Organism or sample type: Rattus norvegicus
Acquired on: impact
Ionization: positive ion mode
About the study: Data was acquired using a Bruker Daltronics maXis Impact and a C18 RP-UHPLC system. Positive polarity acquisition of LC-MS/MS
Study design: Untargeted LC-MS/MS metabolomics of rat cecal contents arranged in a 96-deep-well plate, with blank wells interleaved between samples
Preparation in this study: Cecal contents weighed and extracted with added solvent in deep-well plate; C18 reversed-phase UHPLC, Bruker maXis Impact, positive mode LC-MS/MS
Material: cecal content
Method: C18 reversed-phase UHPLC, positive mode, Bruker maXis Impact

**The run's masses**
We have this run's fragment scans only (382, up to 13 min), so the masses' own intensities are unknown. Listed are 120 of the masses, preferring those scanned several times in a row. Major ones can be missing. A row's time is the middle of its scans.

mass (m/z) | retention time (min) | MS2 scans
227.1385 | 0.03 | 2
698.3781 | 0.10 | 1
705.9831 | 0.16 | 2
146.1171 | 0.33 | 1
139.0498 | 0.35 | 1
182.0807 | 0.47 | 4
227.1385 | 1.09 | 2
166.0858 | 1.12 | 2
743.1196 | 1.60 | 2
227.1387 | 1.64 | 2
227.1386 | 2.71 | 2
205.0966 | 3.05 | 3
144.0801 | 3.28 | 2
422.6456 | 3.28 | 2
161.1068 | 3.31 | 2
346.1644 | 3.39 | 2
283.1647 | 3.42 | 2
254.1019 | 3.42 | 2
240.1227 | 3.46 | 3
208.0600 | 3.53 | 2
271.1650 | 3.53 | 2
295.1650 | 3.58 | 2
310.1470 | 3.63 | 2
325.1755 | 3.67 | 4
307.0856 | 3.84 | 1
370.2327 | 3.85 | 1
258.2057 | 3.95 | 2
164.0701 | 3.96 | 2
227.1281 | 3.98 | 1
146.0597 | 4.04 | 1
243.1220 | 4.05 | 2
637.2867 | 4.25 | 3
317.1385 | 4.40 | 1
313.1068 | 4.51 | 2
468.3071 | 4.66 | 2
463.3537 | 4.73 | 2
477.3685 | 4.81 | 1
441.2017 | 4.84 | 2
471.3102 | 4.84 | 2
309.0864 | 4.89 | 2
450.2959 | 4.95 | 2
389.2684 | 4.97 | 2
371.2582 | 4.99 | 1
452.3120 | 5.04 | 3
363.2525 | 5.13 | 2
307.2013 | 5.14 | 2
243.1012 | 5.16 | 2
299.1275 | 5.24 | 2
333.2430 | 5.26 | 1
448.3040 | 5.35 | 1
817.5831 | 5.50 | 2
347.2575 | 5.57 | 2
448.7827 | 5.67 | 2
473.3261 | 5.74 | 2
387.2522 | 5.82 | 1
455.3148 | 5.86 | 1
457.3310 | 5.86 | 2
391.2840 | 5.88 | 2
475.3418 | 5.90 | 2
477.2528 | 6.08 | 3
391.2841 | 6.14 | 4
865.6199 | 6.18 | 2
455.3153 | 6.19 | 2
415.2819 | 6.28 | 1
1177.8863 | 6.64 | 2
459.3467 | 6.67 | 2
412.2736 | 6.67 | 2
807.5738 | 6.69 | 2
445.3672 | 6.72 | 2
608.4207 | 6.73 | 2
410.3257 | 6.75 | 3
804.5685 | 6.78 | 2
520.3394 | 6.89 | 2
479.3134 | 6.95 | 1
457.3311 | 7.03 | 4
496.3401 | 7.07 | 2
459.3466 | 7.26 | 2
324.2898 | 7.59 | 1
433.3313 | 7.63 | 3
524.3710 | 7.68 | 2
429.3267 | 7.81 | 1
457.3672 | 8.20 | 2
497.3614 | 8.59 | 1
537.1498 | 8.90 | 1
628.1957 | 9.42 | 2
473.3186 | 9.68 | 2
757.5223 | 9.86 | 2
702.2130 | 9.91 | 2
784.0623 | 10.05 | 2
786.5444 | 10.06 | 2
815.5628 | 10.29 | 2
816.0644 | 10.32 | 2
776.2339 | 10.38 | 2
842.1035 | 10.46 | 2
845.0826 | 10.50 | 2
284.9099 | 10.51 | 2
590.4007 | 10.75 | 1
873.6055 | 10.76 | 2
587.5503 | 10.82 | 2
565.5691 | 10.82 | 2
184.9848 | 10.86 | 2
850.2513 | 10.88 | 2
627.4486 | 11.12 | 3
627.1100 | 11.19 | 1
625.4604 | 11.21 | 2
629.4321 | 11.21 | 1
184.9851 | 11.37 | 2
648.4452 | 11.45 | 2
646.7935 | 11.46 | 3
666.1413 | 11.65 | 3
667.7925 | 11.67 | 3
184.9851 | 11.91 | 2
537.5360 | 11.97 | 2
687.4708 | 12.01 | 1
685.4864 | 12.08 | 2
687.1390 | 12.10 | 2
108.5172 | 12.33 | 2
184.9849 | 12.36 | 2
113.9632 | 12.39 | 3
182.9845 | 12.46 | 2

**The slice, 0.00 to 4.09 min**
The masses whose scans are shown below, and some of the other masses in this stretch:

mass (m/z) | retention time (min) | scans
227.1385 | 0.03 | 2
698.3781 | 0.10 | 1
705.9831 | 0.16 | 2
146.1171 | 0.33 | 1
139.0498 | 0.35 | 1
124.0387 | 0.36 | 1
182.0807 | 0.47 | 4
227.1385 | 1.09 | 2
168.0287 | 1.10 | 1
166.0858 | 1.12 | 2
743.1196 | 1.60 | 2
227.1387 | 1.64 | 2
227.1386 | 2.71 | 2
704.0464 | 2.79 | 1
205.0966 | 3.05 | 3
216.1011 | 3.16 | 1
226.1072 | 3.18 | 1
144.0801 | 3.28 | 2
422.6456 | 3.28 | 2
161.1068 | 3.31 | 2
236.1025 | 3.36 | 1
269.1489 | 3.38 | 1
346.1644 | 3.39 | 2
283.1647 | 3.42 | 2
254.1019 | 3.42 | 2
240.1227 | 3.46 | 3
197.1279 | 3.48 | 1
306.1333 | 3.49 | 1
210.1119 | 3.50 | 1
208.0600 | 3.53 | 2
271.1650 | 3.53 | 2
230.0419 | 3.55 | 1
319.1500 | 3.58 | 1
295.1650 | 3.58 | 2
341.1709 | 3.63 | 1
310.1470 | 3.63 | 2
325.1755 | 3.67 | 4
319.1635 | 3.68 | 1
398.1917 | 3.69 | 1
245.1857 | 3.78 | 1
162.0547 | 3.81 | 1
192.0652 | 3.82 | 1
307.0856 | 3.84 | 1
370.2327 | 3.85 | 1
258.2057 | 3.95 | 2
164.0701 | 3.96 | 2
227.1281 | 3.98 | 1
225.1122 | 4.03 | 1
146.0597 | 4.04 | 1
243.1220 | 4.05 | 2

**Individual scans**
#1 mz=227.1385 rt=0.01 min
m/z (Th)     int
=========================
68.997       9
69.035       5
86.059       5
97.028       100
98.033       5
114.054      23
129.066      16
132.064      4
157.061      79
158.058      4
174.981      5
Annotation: Likely formula C11H18N2O3 ([M+H]+, ion C11H19N2O3+). (p = 1.00).
Peaks: 68.997 C3HO2+ | 86.059 C4H8NO+ | 97.028 C5H5O2+ | 114.054 C5H8NO2+ | 129.066 C5H9N2O2+ loss of C6H10O | 132.064 C5H10NO3+ loss of C6H9N | 157.061 C6H9N2O3+ loss of C5H10

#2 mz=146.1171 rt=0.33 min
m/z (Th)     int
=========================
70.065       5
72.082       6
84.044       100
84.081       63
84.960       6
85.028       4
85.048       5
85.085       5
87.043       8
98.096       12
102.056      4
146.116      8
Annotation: Composition C7H16NO2+; not identified further. (p = 0.99).
Peaks: 70.065 C4H8N+ loss of C3H8O2 | 84.044 C4H6NO+ | 84.081 C5H10N+ loss of C2H6O2 | 87.043 C4H7O2+ loss of C3H9N | 98.096 C6H12N+ loss of CH4O2 | 146.116 C7H16NO2+ precursor

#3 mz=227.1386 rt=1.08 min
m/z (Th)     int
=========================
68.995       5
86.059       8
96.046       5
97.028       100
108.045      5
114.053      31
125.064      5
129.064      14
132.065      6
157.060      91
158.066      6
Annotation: Likely formula C11H18N2O3 ([M+H]+, ion C11H19N2O3+). (p = 1.00). Class: Azolidines.
Peaks: 86.059 C4H8NO+ | 97.028 C5H5O2+ | 108.045 C6H6NO+ | 129.064 C5H9N2O2+ loss of C6H10O | 132.065 C5H10NO3+ loss of C6H9N | 157.060 C6H9N2O3+ loss of C5H10

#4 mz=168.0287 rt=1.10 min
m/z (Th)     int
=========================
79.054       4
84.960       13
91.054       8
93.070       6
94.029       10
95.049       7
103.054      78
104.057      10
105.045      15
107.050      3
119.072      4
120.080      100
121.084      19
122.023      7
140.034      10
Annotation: Composition C7H6NO4+; not identified further. Much of the strong signal is not assigned to this ion.

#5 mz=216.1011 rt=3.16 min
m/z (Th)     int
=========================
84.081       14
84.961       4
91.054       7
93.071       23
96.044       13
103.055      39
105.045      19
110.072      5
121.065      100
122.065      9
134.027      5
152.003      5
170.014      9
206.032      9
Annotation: Composition C13H14NO2+; not identified further. (p = 1.00).
Peaks: 84.081 C5H10N+ | 91.054 C7H7+ | 96.044 C5H6NO+ | 103.055 C8H7+ | 121.065 C8H9O+ loss of C5H5NO

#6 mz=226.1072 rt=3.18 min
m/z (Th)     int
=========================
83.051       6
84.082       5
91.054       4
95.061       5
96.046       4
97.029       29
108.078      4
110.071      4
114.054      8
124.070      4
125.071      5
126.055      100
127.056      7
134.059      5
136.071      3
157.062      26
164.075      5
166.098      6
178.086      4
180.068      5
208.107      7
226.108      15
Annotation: Likely formula C11H15NO4 ([M+H]+, ion C11H16NO4+). A better scan would help confirm this. (p = 0.90).
Structure candidates for C11H15NO4 [M+H]+, most likely first: 5-(3-hydroxy-2-methyl-4-oxo-1-pyridinyl)pentanoic acid, Cc1c(O)c(=O)ccn1CCCCC(=O)O, p=0.20 | something else, p=0.80
Peaks: 97.029 C5H5O2+ | 114.054 C5H8NO2+ | 126.055 C6H8NO2+ | 134.059 C8H8NO+ loss of C3H8O3 | 226.108 C11H16NO4+ precursor

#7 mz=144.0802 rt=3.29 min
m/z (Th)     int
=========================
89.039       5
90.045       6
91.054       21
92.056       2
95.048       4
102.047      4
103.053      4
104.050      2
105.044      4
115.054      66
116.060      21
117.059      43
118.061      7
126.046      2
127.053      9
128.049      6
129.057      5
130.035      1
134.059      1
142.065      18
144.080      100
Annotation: Composition C10H10N+; not identified further. (p = 1.00). Class: Indoles and derivatives.
Peaks: 89.039 C7H5+ loss of C3H5N | 91.054 C7H7+ loss of C3H3N | 103.053 C8H7+ loss of C2H3N | 115.054 C9H7+ loss of CH3N | 127.053 C10H7+ loss of NH3 | 128.049 C9H6N+ loss of CH4 | 144.080 C10H10N+ precursor

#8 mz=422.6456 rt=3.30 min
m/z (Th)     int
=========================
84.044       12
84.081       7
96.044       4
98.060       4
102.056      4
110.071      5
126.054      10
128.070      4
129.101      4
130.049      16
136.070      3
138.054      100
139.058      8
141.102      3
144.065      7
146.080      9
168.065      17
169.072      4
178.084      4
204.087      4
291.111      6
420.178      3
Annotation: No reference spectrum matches. Formula: undetermined. Small ions: 146.080 C6H12NO3+, 144.065 C6H10NO3+, 130.049 C5H8NO3+, 84.081 C5H10N+, 84.044 C4H6NO+.

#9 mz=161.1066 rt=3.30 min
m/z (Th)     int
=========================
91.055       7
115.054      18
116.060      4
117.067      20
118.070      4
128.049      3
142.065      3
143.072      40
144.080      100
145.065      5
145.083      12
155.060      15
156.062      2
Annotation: [M+H]+ of C10H12N2, probably Tryptamine, NCCc1c[nH]c2ccccc12. (p = 0.83).
Structure candidates for C10H12N2 [M+H]+, most likely first: Tryptamine, NCCc1c[nH]c2ccccc12, p=0.83 | something else, p=0.17
Peaks: 91.055 C7H7+ loss of C3H6N2 | 115.054 C9H7+ loss of CH6N2 | 143.072 C10H9N+• | 144.080 C10H10N+ loss of NH3

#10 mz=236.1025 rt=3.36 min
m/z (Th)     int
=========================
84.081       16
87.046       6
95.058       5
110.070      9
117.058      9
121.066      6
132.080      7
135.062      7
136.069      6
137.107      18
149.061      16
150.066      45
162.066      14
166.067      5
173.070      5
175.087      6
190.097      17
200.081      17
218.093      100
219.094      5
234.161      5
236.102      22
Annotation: Likely formula C11H13N3O3 ([M+H]+, ion C11H14N3O3+). (p = 0.96). Class: Carboxylic acids and derivatives.
Structure candidates for C11H13N3O3 [M+H]+, most likely first: O=C(O)CCCNc1nc2ccc(O)cc2[nH]1 (in silico), p=0.18 | something else, p=0.82
Peaks: 84.081 C5H10N+ | 132.080 C9H10N+ | 137.107 C8H13N2+ loss of C3HNO3 | 150.066 C7H8N3O+ loss of C4H6O2 | 162.066 C8H8N3O+ loss of C3H6O2 | 173.070 C10H9N2O+ loss of CH5NO2 | 190.097 C10H12N3O+ loss of CH2O2 | 200.081 C11H10N3O+ loss of 2 H2O | 218.093 C11H12N3O2+ loss of H2O | 236.102 C11H14N3O3+ precursor

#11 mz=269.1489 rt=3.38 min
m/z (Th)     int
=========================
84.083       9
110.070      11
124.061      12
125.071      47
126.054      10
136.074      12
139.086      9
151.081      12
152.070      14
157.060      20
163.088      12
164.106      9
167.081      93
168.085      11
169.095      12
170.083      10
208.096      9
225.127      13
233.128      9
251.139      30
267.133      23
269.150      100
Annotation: Tentative composition C13H21N2O4+. (p = 0.69).
Structure candidates for C13H20N2O4 [M+H]+, most likely first: Cc1ncc(CO)c(CNC(C(=O)O)C(C)C)c1O, p=0.11 | something else, p=0.89
Peaks: 124.061 C3H10NO4+ | 125.071 C6H9N2O+ | 126.054 C6H8NO2+ | 139.086 C7H11N2O+ | 152.070 C8H10NO2+ | 157.060 C6H9N2O3+ | 164.106 C10H14NO+ | 167.081 C8H11N2O2+ | 170.083 C11H10N2+• | 208.096 C11H14NO3+ loss of C2H7NO | 233.128 C13H17N2O2+ loss of 2 H2O | 251.139 C13H19N2O3+ loss of H2O | 269.150 C13H21N2O4+ precursor

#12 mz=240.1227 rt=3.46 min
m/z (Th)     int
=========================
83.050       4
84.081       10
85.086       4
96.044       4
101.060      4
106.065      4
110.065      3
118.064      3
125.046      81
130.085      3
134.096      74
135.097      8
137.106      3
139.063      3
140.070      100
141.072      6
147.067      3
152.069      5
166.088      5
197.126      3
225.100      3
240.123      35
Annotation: Likely formula C12H17NO4 ([M+H]+, ion C12H18NO4+). (p = 0.93).
Peaks: 83.050 C5H7O+ | 84.081 C5H10N+ | 106.065 C7H8N+ | 125.046 C6H7NO2+• | 134.096 C9H12N+ | 140.070 C7H10NO2+ | 152.069 C8H10NO2+ loss of C4H8O2 | 240.123 C12H18NO4+ precursor

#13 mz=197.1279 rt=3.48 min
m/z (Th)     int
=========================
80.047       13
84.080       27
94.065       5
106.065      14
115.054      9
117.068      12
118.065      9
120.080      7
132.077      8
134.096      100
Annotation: Composition C10H17N2O2+; not identified further. (p = 0.99). Class: Carboxylic acids and derivatives.
Peaks: 84.080 C5H10N+ | 94.065 C6H8N+ | 106.065 C7H8N+ loss of C3H9NO2 | 115.054 C9H7+ | 118.065 C8H8N+ | 120.080 C8H10N+ loss of C2H7NO2 | 134.096 C9H12N+ loss of CH5NO2

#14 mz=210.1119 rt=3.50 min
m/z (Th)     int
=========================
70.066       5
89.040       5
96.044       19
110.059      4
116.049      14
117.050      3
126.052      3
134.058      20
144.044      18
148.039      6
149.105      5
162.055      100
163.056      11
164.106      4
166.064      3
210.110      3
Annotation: Composition C11H16NO3+; not identified further. (p = 0.99).
Peaks: 96.044 C5H6NO+ | 116.049 C8H6N+ | 144.044 C9H6NO+ | 148.039 C8H6NO2+ | 162.055 C9H8NO2+ | 164.106 C10H14NO+ loss of CH2O2 | 210.110 C11H16NO3+ precursor

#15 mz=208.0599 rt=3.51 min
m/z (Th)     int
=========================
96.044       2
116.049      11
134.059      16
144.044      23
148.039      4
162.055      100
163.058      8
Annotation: Likely formula C10H9NO4 ([M+H]+, ion C10H10NO4+). (p = 1.00).
Structure candidates for C10H9NO4 [M+H]+, most likely first: 2-(7-hydroxy-2-oxo-1,3-dihydroindol-3-yl)acetic acid, O=C(O)CC1C(=O)Nc2c(O)cccc21, p=0.14 | 2-(6-hydroxy-2-oxo-1,3-dihydroindol-3-yl)acetic acid, O=C(O)CC1C(=O)Nc2cc(O)ccc21, p=0.05 | 2-(5-hydroxy-2-oxo-1,3-dihydroindol-3-yl)acetic acid, O=C(O)CC1C(=O)Nc2ccc(O)cc21 (in silico), p=0.03 | something else, p=0.78
Peaks: 116.049 C8H6N+ loss of C2H4O4 | 134.059 C8H8NO+ loss of C2H2O3 | 144.044 C9H6NO+ loss of CH2O2 + H2O | 148.039 C8H6NO2+ loss of C2H4O2 | 162.055 C9H8NO2+ loss of CH2O2

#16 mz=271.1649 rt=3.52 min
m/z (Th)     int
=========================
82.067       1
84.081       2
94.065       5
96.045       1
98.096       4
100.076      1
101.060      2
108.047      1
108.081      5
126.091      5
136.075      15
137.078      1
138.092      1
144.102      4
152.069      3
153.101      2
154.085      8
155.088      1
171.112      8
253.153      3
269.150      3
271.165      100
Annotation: Likely formula C13H22N2O4 ([M+H]+, ion C13H23N2O4+). (p = 0.77).
Structure candidates for C13H22N2O4 [M+H]+, most likely first: O=C(O)CCCCN=CCC=NCCCCC(=O)O (in silico), p=0.10 | something else, p=0.90
Peaks: 84.081 C5H10N+ | 94.065 C6H8N+ | 96.045 C5H6NO+ | 98.096 C6H12N+ | 100.076 C5H10NO+ | 101.060 C5H9O2+ | 108.081 C7H10N+ | 126.091 C7H12NO+ | 136.075 C8H10NO+ | 138.092 C8H12NO+ | 144.102 C7H14NO2+ | 153.101 C8H13N2O+ | 154.085 C8H12NO2+ | 171.112 C8H15N2O2+ | 253.153 C13H21N2O3+ loss of H2O | 271.165 C13H23N2O4+ precursor

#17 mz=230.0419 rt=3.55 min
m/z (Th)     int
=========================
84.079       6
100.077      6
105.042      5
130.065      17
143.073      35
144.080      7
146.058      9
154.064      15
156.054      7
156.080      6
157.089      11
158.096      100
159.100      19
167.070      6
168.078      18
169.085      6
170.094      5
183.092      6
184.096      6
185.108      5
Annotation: Elutes with scan 15, and together they fit one molecule, C10H9NO4, as [M+H]+ there and [M+Na]+ here. The ion is then C10H9NNaO4+.

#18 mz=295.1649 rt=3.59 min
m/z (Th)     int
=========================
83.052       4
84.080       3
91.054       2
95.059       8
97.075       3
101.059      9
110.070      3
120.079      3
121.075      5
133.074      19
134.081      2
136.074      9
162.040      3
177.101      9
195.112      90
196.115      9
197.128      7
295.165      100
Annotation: Composition C15H23N2O4+; not identified further. (p = 0.99).
Peaks: 95.059 C5H7N2+ | 101.059 C5H9O2+ | 121.075 C7H9N2+ | 177.101 C10H13N2O+ | 195.112 C10H15N2O2+ | 197.128 C10H17N2O2+ loss of C5H6O2 | 295.165 C15H23N2O4+ precursor

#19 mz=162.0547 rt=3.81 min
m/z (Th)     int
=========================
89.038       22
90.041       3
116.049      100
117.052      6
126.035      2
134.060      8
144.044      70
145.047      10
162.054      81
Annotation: Likely formula C9H7NO2 ([M+H]+, ion C9H8NO2+). (p = 0.99).
Peaks: 89.038 C7H5+ loss of C2H3NO2 | 116.049 C8H6N+ loss of CH2O2 | 134.060 C8H8NO+ loss of CO | 144.044 C9H6NO+ loss of H2O | 162.054 C9H8NO2+ precursor

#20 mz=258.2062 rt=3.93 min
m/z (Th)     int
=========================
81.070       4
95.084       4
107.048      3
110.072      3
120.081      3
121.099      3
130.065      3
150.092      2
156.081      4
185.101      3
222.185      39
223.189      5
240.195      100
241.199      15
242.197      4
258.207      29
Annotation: Likely formula C14H27NO3 ([M+H]+, ion C14H28NO3+). (p = 0.93).
Structure candidates for C14H27NO3 [M+H]+, most likely first: CC1NC(CCCCCCCC(=O)O)CCC1O, p=0.21 | something else, p=0.79
Peaks: 222.185 C14H24NO+ loss of 2 H2O | 240.195 C14H26NO2+ loss of H2O | 258.207 C14H28NO3+ precursor

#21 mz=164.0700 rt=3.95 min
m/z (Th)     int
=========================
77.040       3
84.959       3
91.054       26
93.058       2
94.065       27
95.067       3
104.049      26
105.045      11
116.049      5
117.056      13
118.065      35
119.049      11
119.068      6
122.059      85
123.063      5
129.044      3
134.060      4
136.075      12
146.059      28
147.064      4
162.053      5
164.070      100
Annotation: Likely formula C9H9NO2 ([M+H]+, ion C9H10NO2+). (p = 0.97).
Structure candidates for C9H9NO2 [M+H]+, most likely first: O=C1CCc2cccc(O)c2N1, p=0.25 | 5-hydroxy-3,4-dihydro-2(1h)-quinolinone, O=C1CCc2c(O)cccc2N1, p=0.11 | O=C1CCc2cc(O)ccc2N1, p=0.06 | something else, p=0.58
Peaks: 91.054 C7H7+ loss of C2H3NO2 | 94.065 C6H8N+ loss of C3H2O2 | 104.049 C7H6N+ loss of C2H4O2 | 116.049 C8H6N+ loss of CH4O2 | 117.056 C8H7N+• | 118.065 C8H8N+ loss of CH2O2 | 119.049 C8H7O+ loss of CH3NO | 122.059 C7H8NO+ loss of C2H2O | 134.060 C8H8NO+ loss of CH2O | 136.075 C8H10NO+ loss of CO | 146.059 C9H8NO+ loss of H2O | 164.070 C9H10NO2+ precursor

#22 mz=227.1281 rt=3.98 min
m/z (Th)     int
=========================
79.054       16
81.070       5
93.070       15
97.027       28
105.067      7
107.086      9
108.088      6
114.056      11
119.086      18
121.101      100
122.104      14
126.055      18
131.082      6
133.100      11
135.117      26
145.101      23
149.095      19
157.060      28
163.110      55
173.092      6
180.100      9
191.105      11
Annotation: Likely formula C12H18O4 ([M+H]+, ion C12H19O4+). (p = 0.91).
Structure candidates for C12H18O4 [M+H]+, most likely first: 12-hydroxyjasmonic acid, O=C(O)CC1CCC(=O)C1CC=CCCO, p=0.16 | 5-[4-(5-oxooxolan-2-yl)butyl]oxolan-2-one, O=C1CCC(CCCCC2CCC(=O)O2)O1, p=0.10 | 3-(2-oxo-1-oxaspiro[4.5]decan-4-yl)propanoic acid, O=C(O)CCC1CC(=O)OC12CCCCC2, p=0.03 | something else, p=0.71
Peaks: 79.054 C6H7+ | 81.070 C6H9+ | 93.070 C7H9+ | 97.027 C5H5O2+ | 107.086 C8H11+ | 119.086 C9H11+ | 121.101 C9H13+ | 133.100 C10H13+ loss of C2H6O4 | 135.117 C10H15+ loss of C2H4O4 | 145.101 C11H13+ | 149.095 C10H13O+ loss of C2H6O3 | 191.105 C12H15O2+ loss of 2 H2O

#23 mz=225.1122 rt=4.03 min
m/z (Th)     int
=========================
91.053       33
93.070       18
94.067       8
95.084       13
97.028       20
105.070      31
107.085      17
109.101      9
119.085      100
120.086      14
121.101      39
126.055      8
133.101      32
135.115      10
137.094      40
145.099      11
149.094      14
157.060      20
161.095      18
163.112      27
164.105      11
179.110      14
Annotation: Composition C12H17O4+; not identified further. (p = 1.00).
Peaks: 93.070 C7H9+ | 97.028 C5H5O2+ | 105.070 C8H9+ | 107.085 C8H11+ | 109.101 C8H13+ | 119.085 C9H11+ | 121.101 C9H13+ | 133.101 C10H13+ loss of C2H4O4 | 161.095 C11H13O+ loss of CH2O2 + H2O | 163.112 C11H15O+ loss of CH2O3

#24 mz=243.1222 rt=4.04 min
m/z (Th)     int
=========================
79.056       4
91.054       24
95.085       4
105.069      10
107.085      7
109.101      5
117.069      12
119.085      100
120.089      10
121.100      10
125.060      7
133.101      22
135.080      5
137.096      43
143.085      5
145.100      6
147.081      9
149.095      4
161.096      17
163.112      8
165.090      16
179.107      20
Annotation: Likely formula C12H18O5 ([M+H]+, ion C12H19O5+). (p = 0.97).
Peaks: 91.054 C7H7+ | 95.085 C7H11+ | 105.069 C8H9+ | 107.085 C8H11+ | 109.101 C8H13+ | 117.069 C9H9+ | 119.085 C9H11+ | 121.100 C9H13+ | 125.060 C7H9O2+ | 133.101 C10H13+ | 135.080 C9H11O+ | 137.096 C9H13O+ | 143.085 C11H11+ | 145.100 C11H13+ | 147.081 C10H11O+ | 149.095 C10H13O+ loss of C2H6O4 | 161.096 C11H13O+ | 163.112 C11H15O+ loss of CH4O4 | 165.090 C10H13O2+ loss of C2H6O3 | 179.107 C11H15O2+ loss of CH2O2 + H2O

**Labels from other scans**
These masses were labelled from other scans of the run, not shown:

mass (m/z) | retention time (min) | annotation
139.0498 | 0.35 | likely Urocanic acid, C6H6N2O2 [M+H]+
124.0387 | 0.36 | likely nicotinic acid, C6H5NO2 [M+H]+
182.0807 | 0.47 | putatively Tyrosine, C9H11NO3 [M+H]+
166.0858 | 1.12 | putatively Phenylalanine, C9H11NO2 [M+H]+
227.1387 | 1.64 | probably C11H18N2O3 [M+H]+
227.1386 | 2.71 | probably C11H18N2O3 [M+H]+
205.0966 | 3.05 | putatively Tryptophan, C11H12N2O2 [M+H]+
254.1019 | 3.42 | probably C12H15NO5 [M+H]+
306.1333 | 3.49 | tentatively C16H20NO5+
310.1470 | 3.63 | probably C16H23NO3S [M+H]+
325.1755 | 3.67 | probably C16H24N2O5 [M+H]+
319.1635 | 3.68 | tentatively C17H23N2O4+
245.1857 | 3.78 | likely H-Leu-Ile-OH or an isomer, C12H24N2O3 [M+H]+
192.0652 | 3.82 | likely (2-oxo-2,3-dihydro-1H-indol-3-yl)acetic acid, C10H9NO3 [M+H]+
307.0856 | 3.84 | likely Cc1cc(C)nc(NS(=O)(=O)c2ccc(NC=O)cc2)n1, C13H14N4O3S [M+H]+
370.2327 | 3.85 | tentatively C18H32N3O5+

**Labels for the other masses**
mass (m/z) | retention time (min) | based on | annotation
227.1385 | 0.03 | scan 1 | probably C11H18N2O3 [M+H]+
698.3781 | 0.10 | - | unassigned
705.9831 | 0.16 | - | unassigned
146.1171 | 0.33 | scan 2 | C7H16NO2+
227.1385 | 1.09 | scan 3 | probably C11H18N2O3 [M+H]+
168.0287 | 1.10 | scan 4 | probably C7H6NO4+ (the spectrum may be mixed)
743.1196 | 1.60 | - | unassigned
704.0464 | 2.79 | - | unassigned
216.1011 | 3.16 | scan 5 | C13H14NO2+
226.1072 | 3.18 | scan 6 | probably C11H15NO4 [M+H]+
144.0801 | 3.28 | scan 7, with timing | probably [M+H-NH3]+ of the molecule that gives 161.1068 (likely Tryptamine)
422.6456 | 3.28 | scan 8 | unassigned
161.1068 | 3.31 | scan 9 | likely Tryptamine, C10H12N2 [M+H]+
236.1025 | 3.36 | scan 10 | probably C11H13N3O3 [M+H]+
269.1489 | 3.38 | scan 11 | tentatively C13H21N2O4+
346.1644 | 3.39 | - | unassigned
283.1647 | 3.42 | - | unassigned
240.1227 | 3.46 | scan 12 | probably C12H17NO4 [M+H]+
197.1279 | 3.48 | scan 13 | C10H17N2O2+
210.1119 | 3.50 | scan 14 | C11H16NO3+
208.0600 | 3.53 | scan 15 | probably C10H9NO4 [M+H]+
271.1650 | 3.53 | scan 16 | probably C13H22N2O4 [M+H]+
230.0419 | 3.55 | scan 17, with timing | probably [M+Na]+ of the molecule that gives 208.0600 (C10H9NO4)
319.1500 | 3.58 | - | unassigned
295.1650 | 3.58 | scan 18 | C15H23N2O4+
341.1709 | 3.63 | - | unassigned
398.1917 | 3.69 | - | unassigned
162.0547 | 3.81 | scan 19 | probably C9H7NO2 [M+H]+
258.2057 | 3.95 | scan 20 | probably C14H27NO3 [M+H]+
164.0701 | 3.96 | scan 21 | probably C9H9NO2 [M+H]+
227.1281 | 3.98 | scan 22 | probably C12H18O4 [M+H]+
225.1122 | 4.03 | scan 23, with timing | probably [M+H-H2O]+ of the molecule that gives 243.1220 (C12H18O5)
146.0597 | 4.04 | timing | probably [M+H-H2O]+ of the molecule that gives 164.0701 (C9H9NO2)
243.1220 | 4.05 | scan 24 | probably C12H18O5 [M+H]+

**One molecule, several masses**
- At 3.31 min, 2 masses probably come from one molecule, likely Tryptamine (C10H12N2): 161.1068 [M+H]+ and 144.0801 [M+H-NH3]+.
- At 3.53 min, 2 masses probably come from one molecule, C10H9NO4: 208.0600 [M+H]+ and 230.0419 [M+Na]+.
- At 3.96 min, 2 masses probably come from one molecule, C9H9NO2: 164.0701 [M+H]+ and 146.0597 [M+H-H2O]+.
- At 4.05 min, 2 masses probably come from one molecule, C12H18O5: 243.1220 [M+H]+ and 225.1122 [M+H-H2O]+.